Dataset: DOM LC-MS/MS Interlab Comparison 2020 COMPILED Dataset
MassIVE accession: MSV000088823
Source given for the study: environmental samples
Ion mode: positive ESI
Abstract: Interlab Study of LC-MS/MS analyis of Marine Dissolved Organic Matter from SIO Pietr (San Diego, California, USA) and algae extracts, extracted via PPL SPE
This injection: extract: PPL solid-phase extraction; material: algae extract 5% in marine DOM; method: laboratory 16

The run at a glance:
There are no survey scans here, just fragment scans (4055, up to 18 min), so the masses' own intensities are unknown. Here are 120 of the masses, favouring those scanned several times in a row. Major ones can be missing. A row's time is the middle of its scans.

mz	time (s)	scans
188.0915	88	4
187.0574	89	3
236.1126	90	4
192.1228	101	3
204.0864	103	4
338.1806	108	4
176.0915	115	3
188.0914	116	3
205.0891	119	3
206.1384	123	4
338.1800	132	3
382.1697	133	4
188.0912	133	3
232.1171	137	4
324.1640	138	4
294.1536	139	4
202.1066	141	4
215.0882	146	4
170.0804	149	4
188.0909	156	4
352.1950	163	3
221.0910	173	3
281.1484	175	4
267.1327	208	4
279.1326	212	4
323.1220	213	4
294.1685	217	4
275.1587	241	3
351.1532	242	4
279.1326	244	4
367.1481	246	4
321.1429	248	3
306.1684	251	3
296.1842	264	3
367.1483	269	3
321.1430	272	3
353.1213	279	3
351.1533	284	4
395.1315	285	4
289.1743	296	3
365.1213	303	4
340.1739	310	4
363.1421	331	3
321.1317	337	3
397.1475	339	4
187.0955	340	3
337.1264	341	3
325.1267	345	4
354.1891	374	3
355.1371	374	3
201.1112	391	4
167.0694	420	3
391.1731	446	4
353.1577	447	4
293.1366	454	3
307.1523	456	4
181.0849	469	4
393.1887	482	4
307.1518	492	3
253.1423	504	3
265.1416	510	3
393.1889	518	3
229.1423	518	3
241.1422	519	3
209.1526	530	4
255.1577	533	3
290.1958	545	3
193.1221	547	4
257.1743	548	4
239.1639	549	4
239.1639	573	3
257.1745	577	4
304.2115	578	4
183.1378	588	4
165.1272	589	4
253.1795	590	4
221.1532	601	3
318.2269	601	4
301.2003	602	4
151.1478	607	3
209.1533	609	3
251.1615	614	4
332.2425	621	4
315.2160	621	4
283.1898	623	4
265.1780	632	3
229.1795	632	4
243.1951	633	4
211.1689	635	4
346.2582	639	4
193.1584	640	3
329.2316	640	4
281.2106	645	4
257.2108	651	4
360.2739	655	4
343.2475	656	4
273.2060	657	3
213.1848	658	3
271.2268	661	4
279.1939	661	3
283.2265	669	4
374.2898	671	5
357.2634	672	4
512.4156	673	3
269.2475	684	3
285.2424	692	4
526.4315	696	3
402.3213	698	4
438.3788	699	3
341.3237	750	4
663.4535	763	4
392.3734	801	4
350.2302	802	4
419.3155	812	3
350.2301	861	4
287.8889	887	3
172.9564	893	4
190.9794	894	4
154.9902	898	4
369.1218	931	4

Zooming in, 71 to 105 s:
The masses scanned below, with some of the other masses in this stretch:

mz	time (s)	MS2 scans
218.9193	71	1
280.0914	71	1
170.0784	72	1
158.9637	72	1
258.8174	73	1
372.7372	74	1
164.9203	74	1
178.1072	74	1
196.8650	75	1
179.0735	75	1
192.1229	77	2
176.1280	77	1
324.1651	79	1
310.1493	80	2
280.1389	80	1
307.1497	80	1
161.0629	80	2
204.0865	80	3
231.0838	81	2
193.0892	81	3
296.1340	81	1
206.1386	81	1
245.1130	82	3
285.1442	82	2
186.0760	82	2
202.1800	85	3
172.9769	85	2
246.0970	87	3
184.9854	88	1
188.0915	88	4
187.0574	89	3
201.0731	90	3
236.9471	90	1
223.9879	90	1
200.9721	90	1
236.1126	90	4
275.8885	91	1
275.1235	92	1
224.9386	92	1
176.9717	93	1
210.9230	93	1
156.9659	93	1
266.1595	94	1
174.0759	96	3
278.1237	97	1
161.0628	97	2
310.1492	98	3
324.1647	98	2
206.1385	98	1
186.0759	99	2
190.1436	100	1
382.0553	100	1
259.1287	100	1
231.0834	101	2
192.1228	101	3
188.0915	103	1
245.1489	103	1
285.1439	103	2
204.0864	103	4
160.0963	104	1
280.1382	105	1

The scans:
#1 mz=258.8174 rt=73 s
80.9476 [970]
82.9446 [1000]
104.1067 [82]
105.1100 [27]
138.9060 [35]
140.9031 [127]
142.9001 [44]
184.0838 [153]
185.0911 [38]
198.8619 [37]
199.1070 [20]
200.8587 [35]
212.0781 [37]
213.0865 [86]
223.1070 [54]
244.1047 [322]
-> Likely inorganic or metal-containing ion. A better scan would help confirm this.

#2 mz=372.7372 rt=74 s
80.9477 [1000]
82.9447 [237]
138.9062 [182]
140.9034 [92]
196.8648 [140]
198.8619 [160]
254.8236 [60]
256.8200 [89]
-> Likely inorganic or metal-containing ion.

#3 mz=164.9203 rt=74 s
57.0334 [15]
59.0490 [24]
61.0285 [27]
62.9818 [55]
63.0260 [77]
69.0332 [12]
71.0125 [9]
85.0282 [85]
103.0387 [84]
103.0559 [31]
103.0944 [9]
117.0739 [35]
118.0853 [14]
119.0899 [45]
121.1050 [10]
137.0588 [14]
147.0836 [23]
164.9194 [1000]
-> Formula: undetermined. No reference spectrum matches.

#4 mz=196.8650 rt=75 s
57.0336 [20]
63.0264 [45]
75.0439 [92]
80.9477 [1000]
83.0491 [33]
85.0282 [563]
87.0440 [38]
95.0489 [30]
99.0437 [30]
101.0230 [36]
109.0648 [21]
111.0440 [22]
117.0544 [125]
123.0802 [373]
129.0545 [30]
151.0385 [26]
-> Formula: undetermined. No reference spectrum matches.

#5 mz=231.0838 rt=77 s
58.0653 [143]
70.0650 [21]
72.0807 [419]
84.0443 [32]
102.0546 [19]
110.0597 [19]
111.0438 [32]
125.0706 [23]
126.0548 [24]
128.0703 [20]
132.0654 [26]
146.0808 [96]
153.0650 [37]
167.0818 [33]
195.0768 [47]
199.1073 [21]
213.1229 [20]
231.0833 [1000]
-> Best ion formula, uncertain: C8H16NaO6+. A better scan would help confirm this.

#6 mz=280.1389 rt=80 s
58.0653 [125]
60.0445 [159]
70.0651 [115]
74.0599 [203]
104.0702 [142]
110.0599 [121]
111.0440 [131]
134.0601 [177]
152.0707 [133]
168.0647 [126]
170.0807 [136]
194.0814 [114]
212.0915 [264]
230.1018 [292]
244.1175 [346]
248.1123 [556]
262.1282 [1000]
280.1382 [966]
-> Likely formula C11H21NO7 ([M+H]+, ion C11H22NO7+).
Fragment ions:
- 58.0653 = C3H8N+
- 60.0445 = C2H6NO+
- 70.0651 = C4H8N+
- 74.0599 = C3H8NO+
- 104.0702 = C4H10NO2+
- 110.0599 = C6H8NO+
- 111.0440 = C6H7O2+
- 134.0601 = C8H8NO+
- 152.0707 = C8H10NO2+
- 168.0647 = C8H10NO3+
- 170.0807 = C8H12NO3+
- 194.0814 = C10H12NO3+
- 212.0915 = C10H14NO4+
- 230.1018 = C10H16NO5+
- 244.1175 = C11H18NO5+ (loss of 2 H2O)
- 248.1123 = C10H18NO6+ (loss of CH4O)
- 262.1282 = C11H20NO6+ (loss of H2O)
- 280.1382 = C11H22NO7+ precursor

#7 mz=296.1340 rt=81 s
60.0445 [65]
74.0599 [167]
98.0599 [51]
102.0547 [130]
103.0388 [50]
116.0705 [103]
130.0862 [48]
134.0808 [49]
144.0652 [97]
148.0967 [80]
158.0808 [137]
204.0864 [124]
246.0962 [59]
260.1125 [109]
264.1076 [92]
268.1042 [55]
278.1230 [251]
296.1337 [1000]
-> Likely formula C11H21NO8 ([M+H]+, ion C11H22NO8+).
Fragment ions:
- 60.0445 = C2H6NO+
- 74.0599 = C3H8NO+
- 98.0599 = C5H8NO+
- 102.0547 = C4H8NO2+
- 103.0388 = C4H7O3+
- 116.0705 = C5H10NO2+
- 130.0862 = C6H12NO2+
- 134.0808 = C5H12NO3+
- 144.0652 = C6H10NO3+
- 148.0967 = C6H14NO3+
- 158.0808 = C7H12NO3+
- 204.0864 = C8H14NO5+ (loss of C3H8O3)
- 246.0962 = C10H16NO6+
- 260.1125 = C11H18NO6+ (loss of 2 H2O)
- 264.1076 = C10H18NO7+ (loss of CH4O)
- 278.1230 = C11H20NO7+ (loss of H2O)
- 296.1337 = C11H22NO8+ precursor

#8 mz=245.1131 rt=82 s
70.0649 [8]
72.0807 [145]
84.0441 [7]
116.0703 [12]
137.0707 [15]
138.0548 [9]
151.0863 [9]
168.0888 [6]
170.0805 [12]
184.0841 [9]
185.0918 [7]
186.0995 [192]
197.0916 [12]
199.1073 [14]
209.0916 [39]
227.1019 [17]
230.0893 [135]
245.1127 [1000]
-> Likely Palythine, COC1=C(NCC(=O)O)CC(O)(CO)CC1=N (C10H16N2O5, [M+H]+).
Ranked candidates for C10H16N2O5 [M+H]+:
- Palythine, COC1=C(NCC(=O)O)CC(O)(CO)CC1=N 0.76
- not listed 0.24
Fragment ions:
- 70.0649 = C4H8N+
- 72.0807 = C4H10N+
- 116.0703 = C5H10NO2+
- 137.0707 = C7H9N2O+
- 138.0548 = C7H8NO2+
- 151.0863 = C8H11N2O+ (loss of C2H6O4)
- 170.0805 = C8H12NO3+ (piece *C1=C(OC)C(=N)CC(O)(CO)C1)
- 197.0916 = C9H13N2O3+ (loss of CH4O2)
- 199.1073 = C9H15N2O3+ (loss of CH2O2)
- 209.0916 = C10H13N2O3+ (loss of 2 H2O)
- 227.1019 = C10H15N2O4+ (loss of H2O)
- 230.0893 = C9H14N2O5+•
- 245.1127 = C10H17N2O5+ precursor

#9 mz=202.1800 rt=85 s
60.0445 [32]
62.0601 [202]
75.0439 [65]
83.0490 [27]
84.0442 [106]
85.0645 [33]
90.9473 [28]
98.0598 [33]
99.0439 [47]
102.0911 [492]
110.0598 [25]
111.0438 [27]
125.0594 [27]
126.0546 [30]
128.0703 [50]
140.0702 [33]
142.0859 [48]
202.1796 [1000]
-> Likely formula C11H23NO2 ([M+H]+, ion C11H24NO2+). A better scan would help confirm this.
Fragment ions:
- 60.0445 = C2H6NO+
- 62.0601 = C2H8NO+
- 75.0439 = C3H7O2+
- 83.0490 = C5H7O+
- 84.0442 = C4H6NO+
- 85.0645 = C5H9O+
- 98.0598 = C5H8NO+
- 99.0439 = C5H7O2+
- 102.0911 = C5H12NO+
- 202.1796 = C11H24NO2+ precursor

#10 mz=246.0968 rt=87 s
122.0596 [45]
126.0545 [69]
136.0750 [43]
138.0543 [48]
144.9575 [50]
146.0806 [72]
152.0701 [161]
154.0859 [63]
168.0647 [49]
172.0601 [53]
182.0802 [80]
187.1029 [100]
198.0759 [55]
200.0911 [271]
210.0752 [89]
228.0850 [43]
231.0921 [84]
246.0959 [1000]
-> Likely formula C10H15NO6 ([M+H]+, ion C10H16NO6+).
Fragment ions:
- 122.0596 = C7H8NO+
- 126.0545 = C6H8NO2+
- 136.0750 = C8H10NO+
- 138.0543 = C7H8NO2+
- 146.0806 = C6H12NO3+
- 152.0701 = C8H10NO2+ (loss of C2H6O4)
- 154.0859 = C8H12NO2+ (loss of C2H4O4)
- 168.0647 = C8H10NO3+ (loss of C2H6O3)
- 172.0601 = C7H10NO4+ (loss of C3H6O2)
- 182.0802 = C9H12NO3+ (loss of CH2O2 + H2O)
- 198.0759 = C9H12NO4+ (loss of CH4O2)
- 200.0911 = C9H14NO4+ (loss of CH2O2)
- 210.0752 = C10H12NO4+ (loss of 2 H2O)
- 228.0850 = C10H14NO5+ (loss of H2O)
- 246.0959 = C10H16NO6+ precursor

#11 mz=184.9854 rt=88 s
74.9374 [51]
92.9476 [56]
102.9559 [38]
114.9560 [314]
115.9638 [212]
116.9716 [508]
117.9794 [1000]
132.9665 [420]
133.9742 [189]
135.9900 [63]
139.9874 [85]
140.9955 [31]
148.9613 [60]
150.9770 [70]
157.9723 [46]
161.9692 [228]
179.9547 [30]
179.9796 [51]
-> Likely inorganic or metal-containing ion.

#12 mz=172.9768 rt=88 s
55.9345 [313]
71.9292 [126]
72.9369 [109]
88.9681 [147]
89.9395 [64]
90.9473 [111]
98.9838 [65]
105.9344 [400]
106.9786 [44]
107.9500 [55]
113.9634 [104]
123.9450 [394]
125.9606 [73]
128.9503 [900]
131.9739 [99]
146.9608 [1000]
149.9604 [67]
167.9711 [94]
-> Likely inorganic or metal-containing ion.

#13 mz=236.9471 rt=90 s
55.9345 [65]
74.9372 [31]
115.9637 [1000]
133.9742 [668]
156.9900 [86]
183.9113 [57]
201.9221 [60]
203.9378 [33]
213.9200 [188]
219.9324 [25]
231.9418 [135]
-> Likely inorganic or metal-containing ion.

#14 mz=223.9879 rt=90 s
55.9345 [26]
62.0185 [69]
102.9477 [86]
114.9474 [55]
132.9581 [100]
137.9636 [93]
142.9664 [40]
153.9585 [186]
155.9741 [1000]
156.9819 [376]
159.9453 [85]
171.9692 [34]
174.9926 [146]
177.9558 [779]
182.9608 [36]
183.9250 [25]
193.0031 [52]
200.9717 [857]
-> Likely inorganic or metal-containing ion.

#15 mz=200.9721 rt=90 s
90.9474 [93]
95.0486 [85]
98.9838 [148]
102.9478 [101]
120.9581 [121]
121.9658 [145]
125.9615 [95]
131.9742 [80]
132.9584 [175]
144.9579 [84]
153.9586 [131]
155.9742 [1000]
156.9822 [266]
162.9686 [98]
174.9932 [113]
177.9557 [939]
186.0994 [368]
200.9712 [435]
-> Likely inorganic or metal-containing ion.

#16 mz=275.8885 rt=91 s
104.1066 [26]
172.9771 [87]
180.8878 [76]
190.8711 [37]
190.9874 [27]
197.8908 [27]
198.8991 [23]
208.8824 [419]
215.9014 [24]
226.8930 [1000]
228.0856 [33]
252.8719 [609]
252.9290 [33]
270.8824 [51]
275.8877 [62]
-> Likely inorganic or metal-containing ion.

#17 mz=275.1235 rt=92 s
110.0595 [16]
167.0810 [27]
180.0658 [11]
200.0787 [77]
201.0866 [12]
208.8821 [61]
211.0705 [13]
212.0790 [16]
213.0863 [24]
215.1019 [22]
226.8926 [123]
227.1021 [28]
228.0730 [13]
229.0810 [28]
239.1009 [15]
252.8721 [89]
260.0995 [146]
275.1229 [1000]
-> Best ion formula, uncertain: C11H19N2O6+. A better scan would help confirm this.
Fragment ions:
- 110.0595 = C6H8NO+
- 167.0810 = C8H11N2O2+
- 180.0658 = C9H10NO3+
- 200.0787 = C8H12N2O4+•
- 201.0866 = C8H13N2O4+ (loss of C3H6O2)
- 211.0705 = C9H11N2O4+
- 212.0790 = C9H12N2O4+•
- 213.0863 = C9H13N2O4+ (loss of C2H6O2)
- 215.1019 = C9H15N2O4+ (loss of C2H4O2)
- 227.1021 = C10H15N2O4+ (loss of CH4O2)
- 229.0810 = C9H13N2O5+ (loss of C2H6O)
- 239.1009 = C11H15N2O4+ (loss of 2 H2O)
- 260.0995 = C10H16N2O6+•
- 275.1229 = C11H19N2O6+ precursor

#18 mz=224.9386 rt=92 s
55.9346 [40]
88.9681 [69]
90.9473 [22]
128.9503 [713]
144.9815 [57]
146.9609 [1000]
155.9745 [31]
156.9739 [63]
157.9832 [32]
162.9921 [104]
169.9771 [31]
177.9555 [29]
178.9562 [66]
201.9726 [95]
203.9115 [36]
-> Likely inorganic or metal-containing ion.

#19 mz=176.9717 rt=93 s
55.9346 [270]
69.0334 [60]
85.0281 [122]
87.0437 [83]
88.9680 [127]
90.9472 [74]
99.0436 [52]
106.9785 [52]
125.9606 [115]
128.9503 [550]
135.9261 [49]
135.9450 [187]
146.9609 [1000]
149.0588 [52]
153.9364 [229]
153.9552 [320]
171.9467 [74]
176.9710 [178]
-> Likely inorganic or metal-containing ion.

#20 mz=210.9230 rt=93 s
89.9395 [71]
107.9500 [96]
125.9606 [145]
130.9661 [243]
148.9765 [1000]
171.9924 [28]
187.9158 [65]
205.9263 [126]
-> Likely inorganic or metal-containing ion.

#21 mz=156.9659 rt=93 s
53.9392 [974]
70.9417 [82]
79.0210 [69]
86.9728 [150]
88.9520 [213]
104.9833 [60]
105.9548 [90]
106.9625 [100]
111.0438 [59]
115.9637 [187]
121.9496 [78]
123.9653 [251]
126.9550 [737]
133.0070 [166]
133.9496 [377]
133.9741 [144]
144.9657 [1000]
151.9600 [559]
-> Likely inorganic or metal-containing ion.

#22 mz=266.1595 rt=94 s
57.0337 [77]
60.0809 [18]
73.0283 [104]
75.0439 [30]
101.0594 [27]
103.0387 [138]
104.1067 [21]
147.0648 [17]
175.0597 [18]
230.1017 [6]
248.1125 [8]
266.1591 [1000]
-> Best ion formula, uncertain: C11H24NO6+. A better scan would help confirm this.
Fragment ions:
- 57.0337 = C3H5O+
- 60.0809 = C3H10N+
- 73.0283 = C3H5O2+
- 75.0439 = C3H7O2+
- 101.0594 = C5H9O2+
- 103.0387 = C4H7O3+
- 104.1067 = C5H14NO+
- 147.0648 = C6H11O4+
- 266.1591 = C11H24NO6+ precursor

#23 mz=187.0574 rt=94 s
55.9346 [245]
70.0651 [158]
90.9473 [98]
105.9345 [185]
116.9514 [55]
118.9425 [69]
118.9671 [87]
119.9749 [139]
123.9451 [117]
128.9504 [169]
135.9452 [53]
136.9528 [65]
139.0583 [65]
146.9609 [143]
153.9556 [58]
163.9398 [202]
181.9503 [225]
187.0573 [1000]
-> Formula: undetermined. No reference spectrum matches.

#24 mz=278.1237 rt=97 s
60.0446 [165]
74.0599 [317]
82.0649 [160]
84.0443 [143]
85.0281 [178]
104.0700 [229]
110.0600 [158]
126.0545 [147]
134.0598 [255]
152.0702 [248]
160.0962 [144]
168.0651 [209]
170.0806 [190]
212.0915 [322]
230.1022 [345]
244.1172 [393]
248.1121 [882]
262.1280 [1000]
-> Best ion formula, uncertain: C11H20NO7+.
Fragment ions:
- 60.0446 = C2H6NO+
- 74.0599 = C3H8NO+
- 82.0649 = C5H8N+
- 84.0443 = C4H6NO+
- 85.0281 = C4H5O2+
- 104.0700 = C4H10NO2+
- 110.0600 = C6H8NO+
- 126.0545 = C6H8NO2+
- 134.0598 = C8H8NO+
- 152.0702 = C8H10NO2+
- 160.0962 = C7H14NO3+
- 168.0651 = C8H10NO3+
- 170.0806 = C8H12NO3+
- 212.0915 = C10H14NO4+
- 230.1022 = C10H16NO5+ (loss of CH4O2)
- 248.1121 = C10H18NO6+ (loss of CH2O)

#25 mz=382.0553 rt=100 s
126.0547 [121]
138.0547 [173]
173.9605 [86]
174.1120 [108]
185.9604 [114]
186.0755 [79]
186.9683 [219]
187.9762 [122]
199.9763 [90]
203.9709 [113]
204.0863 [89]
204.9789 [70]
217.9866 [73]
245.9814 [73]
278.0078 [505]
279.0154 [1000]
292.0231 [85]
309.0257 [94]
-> Reads as iron adduct ion (FeC12H22O10+).

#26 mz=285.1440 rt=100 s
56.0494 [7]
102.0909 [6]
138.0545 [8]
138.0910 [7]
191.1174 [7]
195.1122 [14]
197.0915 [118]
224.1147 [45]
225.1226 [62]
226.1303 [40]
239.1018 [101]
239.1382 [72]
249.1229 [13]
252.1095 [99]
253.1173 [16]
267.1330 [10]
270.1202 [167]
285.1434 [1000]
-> Likely Palythene, CC=CNC1=C(OC)C(=NCC(=O)O)CC(O)(CO)C1 (C13H20N2O5, [M+H]+).
Ranked candidates for C13H20N2O5 [M+H]+:
- Palythene, CC=CNC1=C(OC)C(=NCC(=O)O)CC(O)(CO)C1 0.76
- not listed 0.24
Fragment ions:
- 56.0494 = C3H6N+
- 138.0545 = C7H8NO2+
- 191.1174 = C11H15N2O+ (loss of C2H6O4)
- 195.1122 = C10H15N2O2+ (loss of C3H6O3)
- 197.0915 = C9H13N2O3+ (loss of C4H8O2)
- 224.1147 = C11H16N2O3+•
- 225.1226 = C11H17N2O3+ (piece *N=C1CC(O)(CO)CC(NC=CC)=C1OC)
- 226.1303 = C11H18N2O3+•
- 239.1018 = C11H15N2O4+ (loss of C2H6O)
- 239.1382 = C12H19N2O3+ (loss of CH2O2)
- 249.1229 = C13H17N2O3+ (loss of 2 H2O)
- 252.1095 = C12H16N2O4+•
- 253.1173 = C12H17N2O4+ (loss of CH4O)
- 267.1330 = C13H19N2O4+ (loss of H2O)
- 270.1202 = C12H18N2O5+•
- 285.1434 = C13H21N2O5+ precursor

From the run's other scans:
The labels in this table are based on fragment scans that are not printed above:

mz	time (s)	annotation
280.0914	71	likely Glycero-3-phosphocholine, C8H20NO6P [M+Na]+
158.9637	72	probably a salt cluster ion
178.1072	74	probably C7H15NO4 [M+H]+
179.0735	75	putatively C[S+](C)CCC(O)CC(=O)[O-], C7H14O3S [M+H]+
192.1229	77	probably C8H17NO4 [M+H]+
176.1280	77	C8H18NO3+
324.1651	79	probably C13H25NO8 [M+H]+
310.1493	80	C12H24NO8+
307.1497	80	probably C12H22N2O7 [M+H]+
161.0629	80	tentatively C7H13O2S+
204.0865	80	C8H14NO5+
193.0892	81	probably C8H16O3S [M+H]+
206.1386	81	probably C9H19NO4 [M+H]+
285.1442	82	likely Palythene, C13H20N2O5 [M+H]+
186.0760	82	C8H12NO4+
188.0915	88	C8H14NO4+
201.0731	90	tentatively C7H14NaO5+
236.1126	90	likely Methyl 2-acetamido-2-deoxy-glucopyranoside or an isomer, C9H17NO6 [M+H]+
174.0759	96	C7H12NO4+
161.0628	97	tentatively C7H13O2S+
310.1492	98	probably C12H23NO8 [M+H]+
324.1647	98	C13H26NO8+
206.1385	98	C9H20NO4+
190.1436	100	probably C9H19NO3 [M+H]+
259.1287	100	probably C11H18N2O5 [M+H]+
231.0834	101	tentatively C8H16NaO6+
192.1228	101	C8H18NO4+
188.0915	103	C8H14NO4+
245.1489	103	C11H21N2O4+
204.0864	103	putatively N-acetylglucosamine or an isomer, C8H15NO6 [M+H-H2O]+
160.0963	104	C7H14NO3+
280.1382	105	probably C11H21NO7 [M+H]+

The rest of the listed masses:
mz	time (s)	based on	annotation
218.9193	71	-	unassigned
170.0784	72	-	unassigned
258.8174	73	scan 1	probably an inorganic or metal-containing ion
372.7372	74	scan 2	probably an inorganic or metal-containing ion
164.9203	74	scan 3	unassigned
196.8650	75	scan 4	unassigned
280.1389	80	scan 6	probably C11H21NO7 [M+H]+
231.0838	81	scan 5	tentatively C8H16NaO6+
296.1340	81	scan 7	probably C11H21NO8 [M+H]+
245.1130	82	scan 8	likely Palythine, C10H16N2O5 [M+H]+
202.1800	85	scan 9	probably C11H23NO2 [M+H]+
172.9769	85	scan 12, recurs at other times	probably an inorganic or metal-containing ion (perhaps background, or a peak's tail)
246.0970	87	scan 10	probably C10H15NO6 [M+H]+
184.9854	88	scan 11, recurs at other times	probably an inorganic or metal-containing ion (perhaps background, or a peak's tail)
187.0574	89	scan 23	unassigned
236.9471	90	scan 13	probably an inorganic or metal-containing ion
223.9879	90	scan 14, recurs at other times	probably an inorganic or metal-containing ion (perhaps background, or a peak's tail)
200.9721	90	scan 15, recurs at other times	probably an inorganic or metal-containing ion (perhaps background, or a peak's tail)
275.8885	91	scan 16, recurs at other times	probably an inorganic or metal-containing ion (perhaps background, or a peak's tail)
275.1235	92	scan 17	tentatively C11H19N2O6+
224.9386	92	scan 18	probably an inorganic or metal-containing ion
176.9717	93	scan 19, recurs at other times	probably an inorganic or metal-containing ion (perhaps background, or a peak's tail)
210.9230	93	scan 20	probably an inorganic or metal-containing ion
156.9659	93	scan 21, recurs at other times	probably an inorganic or metal-containing ion (perhaps background, or a peak's tail)
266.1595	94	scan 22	tentatively C11H24NO6+
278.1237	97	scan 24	tentatively C11H20NO7+
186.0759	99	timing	probably [M+H-2H2O]+ of the molecule that gives 204.0864 (putatively N-acetylglucosamine or an isomer)
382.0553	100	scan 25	probably an iron adduct ion
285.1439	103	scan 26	likely Palythene, C13H20N2O5 [M+H]+

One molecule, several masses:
- At 103 s, 2 masses probably come from one molecule, putatively N-acetylglucosamine or an isomer (C8H15NO6): 204.0864 [M+H-H2O]+ and 186.0759 [M+H-2H2O]+.